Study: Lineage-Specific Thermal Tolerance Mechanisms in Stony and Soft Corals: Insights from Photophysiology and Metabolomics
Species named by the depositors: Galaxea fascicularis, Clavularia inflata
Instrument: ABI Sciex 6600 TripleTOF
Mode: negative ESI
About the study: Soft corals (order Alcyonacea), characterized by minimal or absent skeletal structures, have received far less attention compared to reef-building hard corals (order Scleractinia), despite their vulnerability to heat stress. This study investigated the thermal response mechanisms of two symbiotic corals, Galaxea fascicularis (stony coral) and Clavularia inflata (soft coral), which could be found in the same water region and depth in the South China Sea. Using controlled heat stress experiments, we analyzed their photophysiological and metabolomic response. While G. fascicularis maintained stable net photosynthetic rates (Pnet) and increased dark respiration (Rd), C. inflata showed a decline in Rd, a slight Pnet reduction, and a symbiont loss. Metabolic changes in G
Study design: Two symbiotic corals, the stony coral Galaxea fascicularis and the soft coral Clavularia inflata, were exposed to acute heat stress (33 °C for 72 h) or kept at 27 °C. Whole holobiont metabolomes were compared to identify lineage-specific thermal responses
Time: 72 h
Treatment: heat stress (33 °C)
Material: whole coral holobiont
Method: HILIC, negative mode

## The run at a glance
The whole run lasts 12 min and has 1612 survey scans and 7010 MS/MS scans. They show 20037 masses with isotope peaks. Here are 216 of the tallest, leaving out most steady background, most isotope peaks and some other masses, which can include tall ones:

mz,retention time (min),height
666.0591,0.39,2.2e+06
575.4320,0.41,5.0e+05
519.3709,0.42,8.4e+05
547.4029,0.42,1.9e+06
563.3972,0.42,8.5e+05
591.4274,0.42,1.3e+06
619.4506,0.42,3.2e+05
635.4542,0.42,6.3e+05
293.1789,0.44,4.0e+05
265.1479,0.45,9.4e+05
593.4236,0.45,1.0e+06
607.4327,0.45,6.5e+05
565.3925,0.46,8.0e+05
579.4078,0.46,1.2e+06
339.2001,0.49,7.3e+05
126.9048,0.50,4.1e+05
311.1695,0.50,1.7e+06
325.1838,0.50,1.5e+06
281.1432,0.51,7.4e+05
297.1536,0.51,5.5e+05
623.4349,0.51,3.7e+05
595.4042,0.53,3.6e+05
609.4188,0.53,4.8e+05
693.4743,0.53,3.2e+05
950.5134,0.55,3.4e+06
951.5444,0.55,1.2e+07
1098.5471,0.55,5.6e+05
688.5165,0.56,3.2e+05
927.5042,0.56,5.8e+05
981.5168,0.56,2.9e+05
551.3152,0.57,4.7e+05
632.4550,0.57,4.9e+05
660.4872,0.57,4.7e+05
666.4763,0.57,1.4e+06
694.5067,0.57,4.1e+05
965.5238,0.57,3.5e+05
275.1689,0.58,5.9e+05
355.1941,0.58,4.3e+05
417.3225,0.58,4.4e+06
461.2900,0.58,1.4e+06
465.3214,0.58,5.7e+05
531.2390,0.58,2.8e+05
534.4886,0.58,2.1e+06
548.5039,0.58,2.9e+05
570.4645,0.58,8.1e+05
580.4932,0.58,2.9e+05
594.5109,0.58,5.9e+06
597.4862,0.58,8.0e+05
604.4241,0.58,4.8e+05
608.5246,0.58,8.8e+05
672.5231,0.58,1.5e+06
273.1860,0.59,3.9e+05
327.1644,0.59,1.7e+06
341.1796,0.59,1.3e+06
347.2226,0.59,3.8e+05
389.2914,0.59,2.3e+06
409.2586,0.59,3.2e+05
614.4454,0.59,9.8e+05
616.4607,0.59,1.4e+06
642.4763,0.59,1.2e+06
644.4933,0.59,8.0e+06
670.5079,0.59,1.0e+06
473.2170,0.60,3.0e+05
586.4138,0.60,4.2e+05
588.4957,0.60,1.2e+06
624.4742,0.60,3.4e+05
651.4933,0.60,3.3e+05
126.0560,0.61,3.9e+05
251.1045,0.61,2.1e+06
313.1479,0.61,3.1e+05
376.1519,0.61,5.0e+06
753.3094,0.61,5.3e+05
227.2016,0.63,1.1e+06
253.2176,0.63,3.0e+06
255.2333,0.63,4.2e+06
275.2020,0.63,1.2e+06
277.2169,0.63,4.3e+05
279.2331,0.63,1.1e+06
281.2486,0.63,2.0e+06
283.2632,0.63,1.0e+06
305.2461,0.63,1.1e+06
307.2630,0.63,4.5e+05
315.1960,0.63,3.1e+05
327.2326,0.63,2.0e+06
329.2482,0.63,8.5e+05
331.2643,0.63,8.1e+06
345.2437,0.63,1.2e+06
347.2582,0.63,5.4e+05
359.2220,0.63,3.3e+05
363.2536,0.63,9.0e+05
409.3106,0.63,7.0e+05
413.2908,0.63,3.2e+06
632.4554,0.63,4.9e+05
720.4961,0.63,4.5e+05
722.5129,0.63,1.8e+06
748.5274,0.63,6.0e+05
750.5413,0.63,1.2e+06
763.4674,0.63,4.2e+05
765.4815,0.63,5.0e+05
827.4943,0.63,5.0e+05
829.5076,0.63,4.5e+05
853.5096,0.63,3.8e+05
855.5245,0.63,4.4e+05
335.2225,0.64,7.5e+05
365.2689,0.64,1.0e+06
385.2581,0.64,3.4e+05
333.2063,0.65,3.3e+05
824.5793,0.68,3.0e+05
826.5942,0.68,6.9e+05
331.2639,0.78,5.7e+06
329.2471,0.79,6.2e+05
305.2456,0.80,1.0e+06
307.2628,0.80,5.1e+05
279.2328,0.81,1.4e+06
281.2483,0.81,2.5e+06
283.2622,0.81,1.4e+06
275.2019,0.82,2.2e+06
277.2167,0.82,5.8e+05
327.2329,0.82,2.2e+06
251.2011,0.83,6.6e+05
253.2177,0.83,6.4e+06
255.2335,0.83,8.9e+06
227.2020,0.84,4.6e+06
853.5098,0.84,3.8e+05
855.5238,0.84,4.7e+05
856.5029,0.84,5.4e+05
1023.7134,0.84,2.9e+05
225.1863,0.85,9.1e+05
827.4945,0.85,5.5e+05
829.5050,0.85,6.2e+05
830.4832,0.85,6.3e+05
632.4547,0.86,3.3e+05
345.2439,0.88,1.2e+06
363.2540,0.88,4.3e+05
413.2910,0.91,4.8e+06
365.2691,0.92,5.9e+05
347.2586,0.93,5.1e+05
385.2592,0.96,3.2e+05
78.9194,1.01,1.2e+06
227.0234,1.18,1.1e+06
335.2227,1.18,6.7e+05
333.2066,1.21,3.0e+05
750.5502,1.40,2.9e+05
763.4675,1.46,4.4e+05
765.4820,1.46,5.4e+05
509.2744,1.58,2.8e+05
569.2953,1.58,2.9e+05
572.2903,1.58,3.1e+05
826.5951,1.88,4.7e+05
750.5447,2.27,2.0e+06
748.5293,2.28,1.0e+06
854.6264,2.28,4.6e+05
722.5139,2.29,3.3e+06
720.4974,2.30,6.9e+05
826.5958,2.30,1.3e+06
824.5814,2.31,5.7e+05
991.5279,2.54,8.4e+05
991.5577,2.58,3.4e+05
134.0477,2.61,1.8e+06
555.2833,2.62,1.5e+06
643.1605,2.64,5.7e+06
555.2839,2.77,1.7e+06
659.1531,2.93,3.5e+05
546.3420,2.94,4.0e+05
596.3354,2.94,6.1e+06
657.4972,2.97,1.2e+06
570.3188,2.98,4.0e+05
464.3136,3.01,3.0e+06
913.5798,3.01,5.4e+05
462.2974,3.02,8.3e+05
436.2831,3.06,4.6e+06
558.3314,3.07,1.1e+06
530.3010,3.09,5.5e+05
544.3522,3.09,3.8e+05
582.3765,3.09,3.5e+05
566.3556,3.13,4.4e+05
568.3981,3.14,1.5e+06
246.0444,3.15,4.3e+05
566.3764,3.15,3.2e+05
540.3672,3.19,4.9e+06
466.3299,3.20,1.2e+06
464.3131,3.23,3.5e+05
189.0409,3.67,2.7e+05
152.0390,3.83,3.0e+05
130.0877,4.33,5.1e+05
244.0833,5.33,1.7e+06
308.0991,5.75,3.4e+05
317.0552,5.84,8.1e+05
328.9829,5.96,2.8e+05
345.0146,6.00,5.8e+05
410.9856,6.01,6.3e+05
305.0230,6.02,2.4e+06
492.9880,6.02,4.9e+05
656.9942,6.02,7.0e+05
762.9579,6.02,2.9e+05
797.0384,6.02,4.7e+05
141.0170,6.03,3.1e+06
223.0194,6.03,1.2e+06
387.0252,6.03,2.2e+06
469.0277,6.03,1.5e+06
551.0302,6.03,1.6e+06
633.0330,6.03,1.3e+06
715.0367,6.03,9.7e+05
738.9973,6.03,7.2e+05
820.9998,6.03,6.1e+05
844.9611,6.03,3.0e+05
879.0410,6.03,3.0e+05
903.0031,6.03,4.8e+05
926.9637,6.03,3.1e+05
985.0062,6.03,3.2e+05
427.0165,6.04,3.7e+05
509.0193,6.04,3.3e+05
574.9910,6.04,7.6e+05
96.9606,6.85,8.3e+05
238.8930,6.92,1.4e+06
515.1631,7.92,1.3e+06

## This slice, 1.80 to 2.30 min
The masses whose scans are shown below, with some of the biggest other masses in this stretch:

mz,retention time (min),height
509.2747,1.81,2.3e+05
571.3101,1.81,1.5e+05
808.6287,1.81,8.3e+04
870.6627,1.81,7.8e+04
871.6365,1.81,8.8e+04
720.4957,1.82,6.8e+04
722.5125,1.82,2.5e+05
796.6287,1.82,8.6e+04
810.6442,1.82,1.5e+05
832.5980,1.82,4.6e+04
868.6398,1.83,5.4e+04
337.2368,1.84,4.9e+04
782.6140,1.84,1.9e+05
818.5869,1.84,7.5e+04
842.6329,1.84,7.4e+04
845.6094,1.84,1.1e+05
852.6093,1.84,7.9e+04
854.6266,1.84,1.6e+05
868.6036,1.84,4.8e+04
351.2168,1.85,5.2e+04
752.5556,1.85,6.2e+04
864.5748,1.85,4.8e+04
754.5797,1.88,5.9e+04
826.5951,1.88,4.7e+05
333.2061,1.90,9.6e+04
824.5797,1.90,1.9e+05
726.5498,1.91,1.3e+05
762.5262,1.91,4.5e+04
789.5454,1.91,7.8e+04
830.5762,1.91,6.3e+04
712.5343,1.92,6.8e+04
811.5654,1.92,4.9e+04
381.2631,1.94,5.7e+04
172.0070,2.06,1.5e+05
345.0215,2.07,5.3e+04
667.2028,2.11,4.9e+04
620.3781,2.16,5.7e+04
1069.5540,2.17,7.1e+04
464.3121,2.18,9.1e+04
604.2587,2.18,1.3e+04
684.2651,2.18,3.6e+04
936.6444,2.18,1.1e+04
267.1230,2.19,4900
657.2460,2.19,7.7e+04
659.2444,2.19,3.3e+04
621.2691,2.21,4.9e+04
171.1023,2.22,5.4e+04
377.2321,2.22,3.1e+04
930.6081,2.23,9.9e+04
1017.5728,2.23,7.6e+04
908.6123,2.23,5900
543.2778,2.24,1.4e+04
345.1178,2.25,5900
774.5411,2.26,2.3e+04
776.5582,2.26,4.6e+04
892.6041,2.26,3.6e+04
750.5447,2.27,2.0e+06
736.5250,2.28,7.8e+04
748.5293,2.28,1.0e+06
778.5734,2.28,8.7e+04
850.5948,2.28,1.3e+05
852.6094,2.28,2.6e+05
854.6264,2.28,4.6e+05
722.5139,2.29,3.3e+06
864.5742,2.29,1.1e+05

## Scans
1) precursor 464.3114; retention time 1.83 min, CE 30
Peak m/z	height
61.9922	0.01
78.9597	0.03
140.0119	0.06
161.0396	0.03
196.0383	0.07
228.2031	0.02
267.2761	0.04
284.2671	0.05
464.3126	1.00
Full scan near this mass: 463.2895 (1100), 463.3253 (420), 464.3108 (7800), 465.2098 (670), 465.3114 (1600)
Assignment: A weak lead: LPE O-18:1, C23H48NO6P, [M-H]-. This scan alone may not settle the call. (p = 0.54).
Peaks: 78.9597 = O3P-; 140.0119 = C2H7NO4P-; 196.0383 = C5H11NO5P-; 464.3126 = C23H47NO6P- (precursor)

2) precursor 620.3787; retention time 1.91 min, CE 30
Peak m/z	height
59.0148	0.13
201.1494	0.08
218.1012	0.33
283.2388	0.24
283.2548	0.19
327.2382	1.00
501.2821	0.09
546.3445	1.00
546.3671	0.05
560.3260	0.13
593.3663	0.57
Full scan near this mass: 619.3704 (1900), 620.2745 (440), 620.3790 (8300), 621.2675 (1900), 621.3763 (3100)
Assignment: Neutral losses: HCN to 593.3663. Fragments with one fitting formula: 59.0148 C2H3O2-. Formula: undetermined. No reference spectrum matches.

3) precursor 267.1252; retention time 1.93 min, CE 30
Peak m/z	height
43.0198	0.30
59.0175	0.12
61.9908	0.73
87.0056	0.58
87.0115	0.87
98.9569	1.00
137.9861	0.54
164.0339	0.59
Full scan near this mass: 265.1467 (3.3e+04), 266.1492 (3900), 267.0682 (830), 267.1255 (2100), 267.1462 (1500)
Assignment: Tentative composition C14H19O5-. Another ion of the same compound would help confirm this. Much of the strong signal is not assigned to this ion. The spectrum may be mixed.

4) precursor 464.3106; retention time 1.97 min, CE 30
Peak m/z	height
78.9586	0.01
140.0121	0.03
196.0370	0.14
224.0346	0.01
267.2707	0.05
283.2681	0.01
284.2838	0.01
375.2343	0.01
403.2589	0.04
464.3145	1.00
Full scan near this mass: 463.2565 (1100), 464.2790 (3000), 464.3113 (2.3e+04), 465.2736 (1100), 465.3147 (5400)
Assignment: Ion C23H47NO6P-, likely [M-H]- of C23H48NO6P; structure open. (p = 0.99). Class: Glycerophospholipids.
Peaks: 78.9586 = O3P-; 140.0121 = C2H7NO4P-; 196.0370 = C5H11NO5P-; 267.2707 = C18H35O- loss of C5H12NO5P; 403.2589 = C21H40O5P- loss of C2H7NO; 464.3145 = C23H47NO6P- (precursor)

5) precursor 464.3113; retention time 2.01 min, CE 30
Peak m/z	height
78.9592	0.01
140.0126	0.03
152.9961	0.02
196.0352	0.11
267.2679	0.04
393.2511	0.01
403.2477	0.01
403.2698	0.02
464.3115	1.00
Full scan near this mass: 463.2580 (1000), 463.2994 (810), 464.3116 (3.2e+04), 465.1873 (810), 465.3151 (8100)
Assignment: The ion is C23H47NO6P-.

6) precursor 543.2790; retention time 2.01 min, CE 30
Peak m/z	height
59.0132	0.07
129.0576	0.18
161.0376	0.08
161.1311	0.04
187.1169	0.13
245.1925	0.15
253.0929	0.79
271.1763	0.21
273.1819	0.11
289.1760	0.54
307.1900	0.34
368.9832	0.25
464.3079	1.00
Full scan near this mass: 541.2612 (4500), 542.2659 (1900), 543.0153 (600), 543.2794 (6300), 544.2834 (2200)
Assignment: Tentative composition C27H43O11-. This scan alone may not settle the call. Much of the strong signal is not assigned to this ion.

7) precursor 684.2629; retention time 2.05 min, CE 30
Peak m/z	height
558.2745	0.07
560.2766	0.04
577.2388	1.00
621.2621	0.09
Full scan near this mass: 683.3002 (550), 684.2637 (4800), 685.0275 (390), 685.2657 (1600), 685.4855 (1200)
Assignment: Candidate ion formulas, none certain: C28H47NO16P-, score 0.45; C42H38NO8-, score 0.19. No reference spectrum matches.

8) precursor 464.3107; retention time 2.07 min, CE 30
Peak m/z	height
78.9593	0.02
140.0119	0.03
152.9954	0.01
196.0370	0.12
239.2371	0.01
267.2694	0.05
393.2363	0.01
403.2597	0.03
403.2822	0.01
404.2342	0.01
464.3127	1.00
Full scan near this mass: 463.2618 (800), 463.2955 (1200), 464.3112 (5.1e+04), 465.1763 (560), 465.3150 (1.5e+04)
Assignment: The ion is C23H47NO6P-. (p = 1.00). Class: Glycerophospholipids.
Peaks: 78.9593 = O3P-; 140.0119 = C2H7NO4P-; 152.9954 = C3H6O5P-; 196.0370 = C5H11NO5P-; 239.2371 = C16H31O-; 267.2694 = C18H35O- loss of C5H12NO5P; 403.2597 = C21H40O5P- loss of C2H7NO; 464.3127 = C23H47NO6P- (precursor)

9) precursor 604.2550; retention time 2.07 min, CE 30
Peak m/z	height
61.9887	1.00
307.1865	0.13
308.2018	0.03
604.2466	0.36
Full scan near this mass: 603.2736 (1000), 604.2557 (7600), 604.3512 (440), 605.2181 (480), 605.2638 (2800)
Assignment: Candidate ion formulas, none certain: C22H42N3O16-, score 0.15. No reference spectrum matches.

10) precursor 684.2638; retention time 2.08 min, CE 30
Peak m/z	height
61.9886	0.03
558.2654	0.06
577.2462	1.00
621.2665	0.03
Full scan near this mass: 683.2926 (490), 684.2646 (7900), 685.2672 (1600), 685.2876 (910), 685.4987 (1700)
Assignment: Candidate ion formulas, none certain: C35H42NO13-, score 0.54. Top candidate: [M-H]- of C35H43NO13. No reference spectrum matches.

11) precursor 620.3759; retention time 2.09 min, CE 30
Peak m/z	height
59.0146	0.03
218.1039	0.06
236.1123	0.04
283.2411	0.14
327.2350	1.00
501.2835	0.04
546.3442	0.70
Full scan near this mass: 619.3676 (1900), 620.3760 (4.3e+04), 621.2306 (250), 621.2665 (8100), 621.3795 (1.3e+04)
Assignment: Candidate ion formulas, none certain: C27H59NO12P-, score 0.57. Assuming C27H59NO12P-: assigned ions: 546.3442 C24H53NO10P-, 327.2350 C22H31O2-, 283.2411 C21H31-, 218.1039 C9H16NO5-. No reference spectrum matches.

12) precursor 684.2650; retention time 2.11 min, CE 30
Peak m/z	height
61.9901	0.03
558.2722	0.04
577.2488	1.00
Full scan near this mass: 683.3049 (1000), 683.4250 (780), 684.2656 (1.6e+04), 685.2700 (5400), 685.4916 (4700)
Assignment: Candidate ion formulas, none certain: C35H42NO13-, score 0.45. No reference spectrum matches.

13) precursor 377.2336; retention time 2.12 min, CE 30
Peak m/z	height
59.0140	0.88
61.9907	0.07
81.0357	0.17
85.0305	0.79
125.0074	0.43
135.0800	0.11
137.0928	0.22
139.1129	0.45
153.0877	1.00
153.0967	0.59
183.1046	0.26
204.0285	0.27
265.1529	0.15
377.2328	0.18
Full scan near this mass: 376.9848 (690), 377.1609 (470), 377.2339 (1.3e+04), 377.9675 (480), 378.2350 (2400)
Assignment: Tentative composition C22H33O5-. Much of the strong signal is not assigned to this ion.

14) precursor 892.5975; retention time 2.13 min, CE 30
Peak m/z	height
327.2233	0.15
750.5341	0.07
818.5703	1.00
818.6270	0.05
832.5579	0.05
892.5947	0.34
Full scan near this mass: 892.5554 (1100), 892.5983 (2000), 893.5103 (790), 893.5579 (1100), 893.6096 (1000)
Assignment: Ion C46H86NO15-, likely [M+CH3COO]- of C44H83NO13; structure open. (p = 0.71).
Peaks: 750.5341 = C39H76NO12- loss of C7H10O3; 818.5703 = C44H82O13-•; 892.5947 = C46H86NO15- (precursor)

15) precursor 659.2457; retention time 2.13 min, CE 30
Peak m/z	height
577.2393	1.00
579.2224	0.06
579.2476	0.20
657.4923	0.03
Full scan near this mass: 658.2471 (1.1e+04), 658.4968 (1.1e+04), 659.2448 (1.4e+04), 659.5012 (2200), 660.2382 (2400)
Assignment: Candidate ion formulas, none certain: C30H44O14P-, score 0.41. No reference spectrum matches.

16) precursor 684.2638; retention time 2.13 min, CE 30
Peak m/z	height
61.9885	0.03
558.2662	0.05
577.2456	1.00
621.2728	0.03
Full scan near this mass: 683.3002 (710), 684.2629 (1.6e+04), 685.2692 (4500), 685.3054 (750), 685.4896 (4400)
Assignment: Candidate ion formulas, none certain: C28H47NO16P-, score 0.49. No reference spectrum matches.

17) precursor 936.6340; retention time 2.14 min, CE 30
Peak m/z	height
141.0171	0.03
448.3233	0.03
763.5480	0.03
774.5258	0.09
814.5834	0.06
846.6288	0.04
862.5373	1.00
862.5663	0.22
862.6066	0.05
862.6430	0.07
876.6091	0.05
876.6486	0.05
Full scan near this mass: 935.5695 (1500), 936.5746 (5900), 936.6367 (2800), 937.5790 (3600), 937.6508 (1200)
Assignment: Tentative composition C52H91NO11P-. Another ion of the same compound would help confirm this. (p = 0.53) The spectrum may be mixed.
Peaks: 774.5258 = C41H77NO10P- loss of C11H14O; 862.5373 = C48H79O11P-•; 862.5663 = C48H81NO10P- loss of C4H10O; 876.6091 = C50H87NO9P- loss of C2H4O2

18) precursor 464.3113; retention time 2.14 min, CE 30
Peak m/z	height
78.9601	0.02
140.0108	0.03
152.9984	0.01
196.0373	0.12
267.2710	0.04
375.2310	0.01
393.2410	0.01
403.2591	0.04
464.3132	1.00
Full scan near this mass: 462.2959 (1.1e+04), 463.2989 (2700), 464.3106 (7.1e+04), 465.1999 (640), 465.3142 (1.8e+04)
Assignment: Ion C23H47NO6P-, likely [M-H]- of C23H48NO6P; structure open. (p = 0.99). Class: Glycerophospholipids.
Peaks: 78.9601 = O3P-; 140.0108 = C2H7NO4P-; 196.0373 = C5H11NO5P-; 267.2710 = C18H35O- loss of C5H12NO5P; 375.2310 = C19H36O5P- loss of C4H11NO; 393.2410 = C19H38O6P- loss of C4H9N; 403.2591 = C21H40O5P- loss of C2H7NO; 464.3132 = C23H47NO6P- (precursor)

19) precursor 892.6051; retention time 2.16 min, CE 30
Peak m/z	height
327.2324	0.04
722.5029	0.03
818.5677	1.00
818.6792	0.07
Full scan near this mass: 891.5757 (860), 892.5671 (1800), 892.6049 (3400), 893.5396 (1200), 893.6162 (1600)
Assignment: Likely the lipid PC 40:6 (C48H84NO8P, [M+CH3COO]-). This scan alone may not settle the call. (p = 0.85).
Peaks: 818.5677 = C47H81NO8P- loss of C3H6O2

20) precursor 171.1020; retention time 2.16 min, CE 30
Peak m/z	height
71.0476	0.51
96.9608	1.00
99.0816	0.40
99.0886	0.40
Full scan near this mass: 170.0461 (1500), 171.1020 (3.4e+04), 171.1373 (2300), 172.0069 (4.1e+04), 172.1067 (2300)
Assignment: Ion C9H15O3-, likely [M-H]- of C9H16O3; structure open. Much of the strong signal is not assigned to this ion.

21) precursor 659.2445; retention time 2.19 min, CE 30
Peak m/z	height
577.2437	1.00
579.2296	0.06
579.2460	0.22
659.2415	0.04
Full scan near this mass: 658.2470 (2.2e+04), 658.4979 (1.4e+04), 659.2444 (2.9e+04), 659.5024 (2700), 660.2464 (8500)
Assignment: Candidate ion formulas, none certain: C32H39N2O13-, score 0.09. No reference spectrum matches.

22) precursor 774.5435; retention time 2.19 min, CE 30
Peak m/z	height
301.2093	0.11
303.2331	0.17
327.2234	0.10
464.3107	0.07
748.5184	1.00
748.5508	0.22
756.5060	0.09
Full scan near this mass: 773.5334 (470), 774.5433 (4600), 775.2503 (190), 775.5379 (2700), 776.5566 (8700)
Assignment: Tentative composition C45H77NO7P-.

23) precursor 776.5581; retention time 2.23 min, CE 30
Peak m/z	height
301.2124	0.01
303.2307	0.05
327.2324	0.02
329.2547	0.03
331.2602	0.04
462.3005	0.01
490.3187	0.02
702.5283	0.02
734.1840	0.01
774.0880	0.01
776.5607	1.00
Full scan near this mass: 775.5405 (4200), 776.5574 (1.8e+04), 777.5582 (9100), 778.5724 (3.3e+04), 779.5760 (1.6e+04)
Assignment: Ion C45H79NO7P-, likely [M-H]- of C45H80NO7P; structure open. (p = 0.92).
Peaks: 303.2307 = C20H31O2-; 462.3005 = C23H45NO6P-; 776.5607 = C45H79NO7P- (precursor)

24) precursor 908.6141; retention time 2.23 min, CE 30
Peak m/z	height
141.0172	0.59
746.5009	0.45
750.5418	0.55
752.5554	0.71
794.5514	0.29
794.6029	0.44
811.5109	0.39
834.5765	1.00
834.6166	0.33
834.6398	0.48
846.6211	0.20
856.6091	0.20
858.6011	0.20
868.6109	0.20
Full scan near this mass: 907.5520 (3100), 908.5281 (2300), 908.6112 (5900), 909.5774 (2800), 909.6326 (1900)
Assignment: Tentative composition C48H92ClNO10P-. Another ion of the same compound would help confirm this. (p = 0.69).
Peaks: 834.5765 = C45H86ClNO8P- loss of C3H6O2; 834.6166 = C46H90ClNO7P- loss of C2H2O3; 858.6011 = C44H90ClNO10P- loss of C4H2

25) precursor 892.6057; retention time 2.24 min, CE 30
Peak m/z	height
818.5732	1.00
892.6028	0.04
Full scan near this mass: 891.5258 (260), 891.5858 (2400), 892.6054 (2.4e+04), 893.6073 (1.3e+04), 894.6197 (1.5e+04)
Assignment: Lipid PC 40:6 (C48H84NO8P, [M+CH3COO]-); chains and positions are not fixed. (p = 0.91)

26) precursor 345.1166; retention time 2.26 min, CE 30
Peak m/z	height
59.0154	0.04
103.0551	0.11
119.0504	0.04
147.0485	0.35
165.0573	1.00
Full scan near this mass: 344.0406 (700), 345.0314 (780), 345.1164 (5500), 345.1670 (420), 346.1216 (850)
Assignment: Tentative composition C15H21O9-. This scan alone may not settle the call.

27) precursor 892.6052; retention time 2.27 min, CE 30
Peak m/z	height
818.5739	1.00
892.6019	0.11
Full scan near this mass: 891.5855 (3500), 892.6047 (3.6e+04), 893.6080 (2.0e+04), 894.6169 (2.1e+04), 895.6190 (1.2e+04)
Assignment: The ion is C50H87NO10P-. (p = 0.91)

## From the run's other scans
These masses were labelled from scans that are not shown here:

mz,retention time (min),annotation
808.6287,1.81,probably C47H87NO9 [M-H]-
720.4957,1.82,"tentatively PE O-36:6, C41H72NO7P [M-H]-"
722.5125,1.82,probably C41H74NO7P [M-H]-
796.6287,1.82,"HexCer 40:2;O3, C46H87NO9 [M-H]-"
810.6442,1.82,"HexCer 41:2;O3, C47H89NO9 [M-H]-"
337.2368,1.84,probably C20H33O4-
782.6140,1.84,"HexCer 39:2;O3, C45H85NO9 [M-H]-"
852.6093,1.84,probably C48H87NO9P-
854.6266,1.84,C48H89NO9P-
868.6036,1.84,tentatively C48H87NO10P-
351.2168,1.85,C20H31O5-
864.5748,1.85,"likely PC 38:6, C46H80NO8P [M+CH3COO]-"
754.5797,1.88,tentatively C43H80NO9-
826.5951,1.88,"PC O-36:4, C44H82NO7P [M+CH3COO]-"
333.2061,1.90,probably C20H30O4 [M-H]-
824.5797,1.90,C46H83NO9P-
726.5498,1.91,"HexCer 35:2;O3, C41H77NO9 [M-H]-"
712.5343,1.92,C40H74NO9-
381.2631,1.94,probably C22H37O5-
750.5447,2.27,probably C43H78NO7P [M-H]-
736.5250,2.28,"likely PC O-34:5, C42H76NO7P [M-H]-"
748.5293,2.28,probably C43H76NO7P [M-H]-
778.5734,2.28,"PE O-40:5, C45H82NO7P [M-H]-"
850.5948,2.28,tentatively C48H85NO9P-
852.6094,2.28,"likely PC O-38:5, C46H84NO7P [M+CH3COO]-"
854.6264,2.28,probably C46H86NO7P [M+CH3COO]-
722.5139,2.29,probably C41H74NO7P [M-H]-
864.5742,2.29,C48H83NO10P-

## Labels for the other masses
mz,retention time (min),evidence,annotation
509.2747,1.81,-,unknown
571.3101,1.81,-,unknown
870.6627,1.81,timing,probably [M+CH3COO]- of the molecule that gives 810.6442 (HexCer 41:2;O3)
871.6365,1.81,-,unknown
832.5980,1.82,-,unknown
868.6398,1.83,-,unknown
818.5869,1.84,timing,probably [M+Cl]- of the molecule that gives 782.6140 (HexCer 39:2;O3)
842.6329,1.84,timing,probably [M+CH3COO]- of the molecule that gives 782.6140 (HexCer 39:2;O3)
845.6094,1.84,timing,probably [M+NO3]- of the molecule that gives 782.6140 (HexCer 39:2;O3)
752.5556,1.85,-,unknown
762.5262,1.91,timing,probably [M+Cl]- of the molecule that gives 726.5498 (HexCer 35:2;O3)
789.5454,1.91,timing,probably [M+NO3]- of the molecule that gives 726.5498 (HexCer 35:2;O3)
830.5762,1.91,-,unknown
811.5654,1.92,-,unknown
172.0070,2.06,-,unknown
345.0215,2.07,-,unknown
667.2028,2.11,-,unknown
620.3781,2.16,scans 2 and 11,unknown
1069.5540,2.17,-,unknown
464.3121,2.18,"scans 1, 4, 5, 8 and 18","tentatively LPE O-18:1, C23H48NO6P [M-H]-"
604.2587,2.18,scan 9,unknown
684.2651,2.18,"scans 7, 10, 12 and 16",unknown
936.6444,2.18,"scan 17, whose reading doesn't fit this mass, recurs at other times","unknown (perhaps background, or a peak's tail)"
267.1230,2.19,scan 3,tentatively C14H19O5- (the spectrum may be mixed)
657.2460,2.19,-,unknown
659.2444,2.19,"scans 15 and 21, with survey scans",probably an isotope peak of 657.2460
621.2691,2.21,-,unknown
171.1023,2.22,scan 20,probably C9H16O3 [M-H]- (the spectrum may be mixed)
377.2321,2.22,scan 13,tentatively C22H33O5- (the spectrum may be mixed)
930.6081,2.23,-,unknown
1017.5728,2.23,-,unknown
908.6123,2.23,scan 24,tentatively C48H92ClNO10P-
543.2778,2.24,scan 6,tentatively C27H43O11- (the spectrum may be mixed)
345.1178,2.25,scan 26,tentatively C15H21O9-
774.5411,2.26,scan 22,tentatively C45H77NO7P-
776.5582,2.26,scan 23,probably C45H80NO7P [M-H]-
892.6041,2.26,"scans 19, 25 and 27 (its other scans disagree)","likely PC 40:6, C48H84NO8P [M+CH3COO]-"

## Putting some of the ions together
- At 1.82 min, 2 masses probably come from one molecule, HexCer 41:2;O3 (C47H89NO9): 810.6442 [M-H]- and 870.6627 [M+CH3COO]-.
- At 1.84 min, 4 masses probably come from one molecule, HexCer 39:2;O3 (C45H85NO9): 782.6140 [M-H]-, 842.6329 [M+CH3COO]-, 818.5869 [M+Cl]- and 845.6094 [M+NO3]-.
- At 1.91 min, 3 masses probably come from one molecule, HexCer 35:2;O3 (C41H77NO9): 726.5498 [M-H]-, 762.5262 [M+Cl]- and 789.5454 [M+NO3]-.